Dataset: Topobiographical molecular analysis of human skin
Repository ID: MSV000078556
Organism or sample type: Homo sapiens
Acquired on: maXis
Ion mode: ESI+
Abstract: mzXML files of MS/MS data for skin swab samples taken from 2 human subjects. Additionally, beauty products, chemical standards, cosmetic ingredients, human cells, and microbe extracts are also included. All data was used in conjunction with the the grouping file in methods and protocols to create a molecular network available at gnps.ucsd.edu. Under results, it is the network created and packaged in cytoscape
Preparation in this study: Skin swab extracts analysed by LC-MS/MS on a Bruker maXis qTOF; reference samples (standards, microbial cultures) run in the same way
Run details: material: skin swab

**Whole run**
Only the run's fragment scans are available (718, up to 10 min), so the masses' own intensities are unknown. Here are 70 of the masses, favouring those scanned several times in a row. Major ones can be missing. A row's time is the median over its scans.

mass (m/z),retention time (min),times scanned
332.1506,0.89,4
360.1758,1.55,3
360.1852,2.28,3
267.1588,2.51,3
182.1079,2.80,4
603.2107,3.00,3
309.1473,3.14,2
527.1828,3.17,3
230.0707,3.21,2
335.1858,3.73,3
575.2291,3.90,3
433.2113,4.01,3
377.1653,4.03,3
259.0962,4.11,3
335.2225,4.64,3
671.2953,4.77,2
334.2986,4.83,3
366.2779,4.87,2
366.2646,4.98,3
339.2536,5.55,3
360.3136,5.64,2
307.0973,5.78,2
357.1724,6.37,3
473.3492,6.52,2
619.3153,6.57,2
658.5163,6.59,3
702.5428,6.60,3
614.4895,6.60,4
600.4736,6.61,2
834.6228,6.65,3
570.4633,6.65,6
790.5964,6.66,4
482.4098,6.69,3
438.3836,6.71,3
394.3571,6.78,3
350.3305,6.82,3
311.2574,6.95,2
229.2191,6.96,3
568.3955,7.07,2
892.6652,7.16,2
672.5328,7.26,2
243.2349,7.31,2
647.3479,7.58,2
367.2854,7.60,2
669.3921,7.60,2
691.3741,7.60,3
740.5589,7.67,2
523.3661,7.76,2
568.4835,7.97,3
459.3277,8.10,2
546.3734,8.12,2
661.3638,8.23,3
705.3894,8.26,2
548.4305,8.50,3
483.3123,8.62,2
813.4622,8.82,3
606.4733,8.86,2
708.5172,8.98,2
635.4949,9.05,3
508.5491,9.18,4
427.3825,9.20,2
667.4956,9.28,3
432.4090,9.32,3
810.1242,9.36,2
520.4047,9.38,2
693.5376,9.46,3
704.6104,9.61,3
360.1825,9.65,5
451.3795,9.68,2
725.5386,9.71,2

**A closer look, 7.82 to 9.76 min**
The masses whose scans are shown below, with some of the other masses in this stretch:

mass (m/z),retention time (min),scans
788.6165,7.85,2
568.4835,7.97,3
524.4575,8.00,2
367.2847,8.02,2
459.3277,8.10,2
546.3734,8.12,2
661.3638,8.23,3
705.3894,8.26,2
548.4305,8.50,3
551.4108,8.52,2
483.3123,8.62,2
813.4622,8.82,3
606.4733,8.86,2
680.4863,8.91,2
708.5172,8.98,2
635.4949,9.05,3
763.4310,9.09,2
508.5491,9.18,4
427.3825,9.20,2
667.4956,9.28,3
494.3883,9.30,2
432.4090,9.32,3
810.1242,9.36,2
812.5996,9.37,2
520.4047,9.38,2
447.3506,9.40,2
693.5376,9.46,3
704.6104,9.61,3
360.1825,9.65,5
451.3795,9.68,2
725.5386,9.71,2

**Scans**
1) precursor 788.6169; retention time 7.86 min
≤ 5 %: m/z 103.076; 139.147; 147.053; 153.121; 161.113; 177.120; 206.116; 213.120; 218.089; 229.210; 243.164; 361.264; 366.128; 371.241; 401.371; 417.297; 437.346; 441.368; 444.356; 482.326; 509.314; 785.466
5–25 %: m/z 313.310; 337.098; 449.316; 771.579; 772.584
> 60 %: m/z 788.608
Probably PC 36:1, C44H86NO8P, as [M+H]+. This scan alone may not settle the call.
Assigned peaks: 103.076: C5H11O2+ | 139.147: C10H19+ | 206.116: C12H16NO2+ | 313.310: C20H41O2+ | 401.371: C28H49O+ | 417.297: C26H41O4+ | 444.356: C25H51NO3P+ | 482.326: C23H49NO7P+ | 771.579: C44H84O8P+ | 788.608: C44H87NO8P+ precursor

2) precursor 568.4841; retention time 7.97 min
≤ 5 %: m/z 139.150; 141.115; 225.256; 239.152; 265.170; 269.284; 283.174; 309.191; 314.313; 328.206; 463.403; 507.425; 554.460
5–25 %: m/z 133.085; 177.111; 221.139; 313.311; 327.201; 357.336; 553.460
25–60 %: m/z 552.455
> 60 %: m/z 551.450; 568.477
Tentatively CCCCCCCCCCCCCCCCOCCOCCOCCOCCOCCOCCOCCO or a related isomer (C30H62O8, [M+NH4]+). Class: Organooxygen compounds.
Assigned peaks: 327.201: C14H31O8+ | 551.450: C30H63O8+ | 568.477: C30H66NO8+ precursor

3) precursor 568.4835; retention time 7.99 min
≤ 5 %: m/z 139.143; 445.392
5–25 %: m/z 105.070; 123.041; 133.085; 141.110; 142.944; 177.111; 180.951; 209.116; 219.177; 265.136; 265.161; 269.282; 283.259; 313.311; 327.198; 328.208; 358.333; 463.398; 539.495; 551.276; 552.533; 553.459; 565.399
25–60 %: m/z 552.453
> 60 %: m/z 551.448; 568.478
Tentatively CCCCCCCCCCCCCCCCOCCOCCOCCOCCOCCOCCOCCO or a related isomer (C30H62O8, [M+NH4]+). This scan alone may not settle the call.
Assigned peaks: 105.070: C8H9+ | 209.116: C12H17O3+ | 265.161: C12H25O6+ | 269.282: C18H37O+ | 283.259: C18H35O2+ | 327.198: C14H31O8+ | 463.398: C26H55O6+ | 551.448: C30H63O8+ | 568.478: C30H66NO8+ precursor

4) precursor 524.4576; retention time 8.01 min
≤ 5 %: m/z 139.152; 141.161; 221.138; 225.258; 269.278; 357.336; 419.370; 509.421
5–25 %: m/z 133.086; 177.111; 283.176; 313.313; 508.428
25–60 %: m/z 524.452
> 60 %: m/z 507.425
Tentatively CCCCCCCCCCCCCCCCOCCOCCOCCOCCOCCOCCO or a related isomer (C28H58O7, [M+NH4]+). Class: Organooxygen compounds.
Assigned peaks: 507.425: C28H59O7+ | 524.452: C28H62NO7+ precursor

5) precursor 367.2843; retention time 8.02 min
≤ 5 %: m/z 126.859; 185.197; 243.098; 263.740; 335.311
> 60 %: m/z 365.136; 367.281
Composition C20H40NaO4+; not identified further. Another ion of the same compound would help confirm this.

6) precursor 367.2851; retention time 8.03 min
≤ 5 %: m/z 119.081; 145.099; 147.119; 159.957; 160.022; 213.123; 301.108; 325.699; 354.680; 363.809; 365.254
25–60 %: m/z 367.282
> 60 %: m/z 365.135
Composition C20H40NaO4+; not identified further. Another ion of the same compound would help confirm this. Much of the strong signal is not assigned to this ion.

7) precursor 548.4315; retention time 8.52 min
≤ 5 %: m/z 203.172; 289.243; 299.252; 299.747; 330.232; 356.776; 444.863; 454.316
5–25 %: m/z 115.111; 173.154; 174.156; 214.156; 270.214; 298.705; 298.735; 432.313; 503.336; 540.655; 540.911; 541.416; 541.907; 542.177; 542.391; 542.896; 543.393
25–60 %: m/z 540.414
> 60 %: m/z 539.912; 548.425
Best ion formula, uncertain: C30H60NO7+. What was isolated is the M+2 isotope of that ion.

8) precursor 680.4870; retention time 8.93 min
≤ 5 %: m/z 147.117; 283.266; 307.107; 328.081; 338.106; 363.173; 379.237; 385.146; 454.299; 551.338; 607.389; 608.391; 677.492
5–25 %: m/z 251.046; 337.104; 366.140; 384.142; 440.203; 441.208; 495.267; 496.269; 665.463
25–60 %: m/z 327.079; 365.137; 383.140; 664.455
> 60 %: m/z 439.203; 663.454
[M+NH4]+ of C42H63O4P, probably Tris(2,4-di-tert-butylphenyl)phosphate, CC(C)(C)c1ccc(OP(=O)(Oc2ccc(C(C)(C)C)cc2C(C)(C)C)Oc2ccc(C(C)(C)C)cc2C(C)(C)C)c(C(C)(C)C)c1.
Candidates for C42H63O4P [M+NH4]+, with the chance of each: Tris(2,4-di-tert-butylphenyl)phosphate, CC(C)(C)c1ccc(OP(=O)(Oc2ccc(C(C)(C)C)cc2C(C)(C)C)Oc2ccc(C(C)(C)C)cc2C(C)(C)C)c(C(C)(C)C)c1, p=0.83 | not listed, p=0.17
Assigned peaks: 383.140: C22H24O4P+ | 439.203: C26H32O4P+ | 495.267: C30H40O4P+ | 607.389: C38H56O4P+ | 663.454: C42H64O4P+

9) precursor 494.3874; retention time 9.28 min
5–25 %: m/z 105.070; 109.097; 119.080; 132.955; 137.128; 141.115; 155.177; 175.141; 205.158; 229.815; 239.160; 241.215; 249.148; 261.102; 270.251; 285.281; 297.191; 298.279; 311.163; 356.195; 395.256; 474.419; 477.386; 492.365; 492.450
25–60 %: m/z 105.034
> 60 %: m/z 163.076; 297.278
Ion C29H52NO5+, likely [M+NH4]+ of C29H48O5; structure open. Class: Benzene and substituted derivatives. This scan alone may not settle the call.
Candidates for C29H48O5 [M+NH4]+, with the chance of each: CCCCCCCCCCCCCCCC(=O)OCC(C)OCC(C)OC(=O)c1ccccc1 (in silico), p=0.15 | not listed, p=0.85
Assigned peaks: 105.034: C7H5O+ | 105.070: C8H9+ | 155.177: C11H23+ | 163.076: C10H11O2+ | 205.158: C14H21O+ | 241.215: C15H29O2+ | 249.148: C15H21O3+ | 297.278: C19H37O2+

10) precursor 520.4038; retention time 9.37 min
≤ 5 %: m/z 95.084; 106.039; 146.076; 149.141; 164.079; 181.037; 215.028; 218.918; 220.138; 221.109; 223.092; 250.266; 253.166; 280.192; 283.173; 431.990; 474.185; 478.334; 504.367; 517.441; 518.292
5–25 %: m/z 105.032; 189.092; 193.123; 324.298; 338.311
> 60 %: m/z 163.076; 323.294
Ion C31H54NO5+, likely [M+NH4]+ of C31H50O5; structure open.
Assigned peaks: 95.084: C7H11+ | 105.032: C7H5O+ | 163.076: C10H11O2+ | 189.092: C12H13O2+ | 193.123: C12H17O2+ | 323.294: C21H39O2+

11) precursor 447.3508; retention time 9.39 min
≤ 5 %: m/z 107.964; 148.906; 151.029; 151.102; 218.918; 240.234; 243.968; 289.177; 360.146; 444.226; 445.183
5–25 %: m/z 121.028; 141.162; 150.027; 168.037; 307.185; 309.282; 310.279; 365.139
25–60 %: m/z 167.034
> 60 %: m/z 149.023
Best ion formula, uncertain: C28H47O4+. This scan alone may not settle the call.
Assigned peaks: 121.028: C7H5O2+ | 141.162: C10H21+ | 149.023: C8H5O3+ | 167.034: C8H7O4+

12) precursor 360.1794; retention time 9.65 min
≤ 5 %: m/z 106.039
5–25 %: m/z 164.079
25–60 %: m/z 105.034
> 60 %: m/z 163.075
[M+NH4]+ of C20H22O5; probably Di(propylene glycol) dibenzoate, CC(COCC(C)OC(=O)c1ccccc1)OC(=O)c1ccccc1 or a near isomer. Class: Benzene and substituted derivatives.
Candidates for C20H22O5 [M+NH4]+, with the chance of each: Di(propylene glycol) dibenzoate, CC(COCC(C)OC(=O)c1ccccc1)OC(=O)c1ccccc1, p=0.34 | 2-(2-benzoyloxypropoxy)propyl benzoate, CC(COC(=O)c1ccccc1)OCC(C)OC(=O)c1ccccc1, p=0.14 | 2-(1-benzoyloxypropan-2-yloxy)propyl benzoate, CC(COC(=O)c1ccccc1)OC(C)COC(=O)c1ccccc1, p=0.06 | 3-(3-benzoyloxypropoxy)propyl benzoate, O=C(OCCCOCCCOC(=O)c1ccccc1)c1ccccc1, p=0.04 | not listed, p=0.42
Assigned peaks: 105.034: C7H5O+ | 163.075: C10H11O2+

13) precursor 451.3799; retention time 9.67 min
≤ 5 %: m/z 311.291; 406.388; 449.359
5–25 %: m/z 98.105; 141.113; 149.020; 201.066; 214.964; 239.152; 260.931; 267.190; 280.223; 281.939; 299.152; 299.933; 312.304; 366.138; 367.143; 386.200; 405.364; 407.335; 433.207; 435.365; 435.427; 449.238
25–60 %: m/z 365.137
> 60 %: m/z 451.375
Best ion formula, uncertain: C26H52NaO4+. Another ion of the same compound would help confirm this.

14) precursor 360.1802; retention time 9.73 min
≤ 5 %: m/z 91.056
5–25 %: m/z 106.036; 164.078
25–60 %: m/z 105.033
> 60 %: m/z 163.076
[M+NH4]+ of C20H22O5; probably Di(propylene glycol) dibenzoate, CC(COCC(C)OC(=O)c1ccccc1)OC(=O)c1ccccc1 or a near isomer. Class: Benzene and substituted derivatives.
Candidates for C20H22O5 [M+NH4]+, with the chance of each: Di(propylene glycol) dibenzoate, CC(COCC(C)OC(=O)c1ccccc1)OC(=O)c1ccccc1, p=0.34 | 2-(2-benzoyloxypropoxy)propyl benzoate, CC(COC(=O)c1ccccc1)OCC(C)OC(=O)c1ccccc1, p=0.14 | 2-(1-benzoyloxypropan-2-yloxy)propyl benzoate, CC(COC(=O)c1ccccc1)OC(C)COC(=O)c1ccccc1, p=0.06 | 3-(3-benzoyloxypropoxy)propyl benzoate, O=C(OCCCOCCCOC(=O)c1ccccc1)c1ccccc1, p=0.04 | not listed, p=0.42
Assigned peaks: 105.033: C7H5O+ | 163.076: C10H11O2+

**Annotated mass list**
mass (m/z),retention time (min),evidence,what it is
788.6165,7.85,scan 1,"likely PC 36:1, C44H86NO8P [M+H]+, though it lies in a PEG-type series"
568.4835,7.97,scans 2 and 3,"tentatively CCCCCCCCCCCCCCCCOCCOCCOCCOCCOCCOCCOCCO or an isomer, C30H62O8 [M+NH4]+, usually a lab contaminant"
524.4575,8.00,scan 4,"tentatively CCCCCCCCCCCCCCCCOCCOCCOCCOCCOCCOCCO or an isomer, C28H58O7 [M+NH4]+, usually a lab contaminant"
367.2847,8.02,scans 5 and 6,probably C20H40NaO4+
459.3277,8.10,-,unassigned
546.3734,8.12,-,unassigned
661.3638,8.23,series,"likely an ethoxylated polymer, in a series with steps of C2H4O"
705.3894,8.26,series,"likely an ethoxylated polymer, in a series with steps of C2H4O"
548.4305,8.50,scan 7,perhaps an isotope peak of C30H60NO7+
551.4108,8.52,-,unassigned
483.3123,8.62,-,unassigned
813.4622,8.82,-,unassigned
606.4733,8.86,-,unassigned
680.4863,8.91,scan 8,"likely Tris(2,4-di-tert-butylphenyl)phosphate, C42H63O4P [M+NH4]+, usually a lab contaminant"
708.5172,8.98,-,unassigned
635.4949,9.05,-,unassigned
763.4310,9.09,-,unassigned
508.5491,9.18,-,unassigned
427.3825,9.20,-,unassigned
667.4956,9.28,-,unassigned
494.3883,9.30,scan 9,probably C29H48O5 [M+NH4]+
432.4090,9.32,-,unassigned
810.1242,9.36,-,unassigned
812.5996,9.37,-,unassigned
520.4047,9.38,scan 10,probably C31H50O5 [M+NH4]+
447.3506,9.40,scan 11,tentatively C28H47O4+
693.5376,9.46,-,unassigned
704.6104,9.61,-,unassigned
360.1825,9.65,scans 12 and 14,"likely Di(propylene glycol) dibenzoate or an isomer, C20H22O5 [M+NH4]+, usually a lab contaminant"
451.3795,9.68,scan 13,tentatively C26H52NaO4+
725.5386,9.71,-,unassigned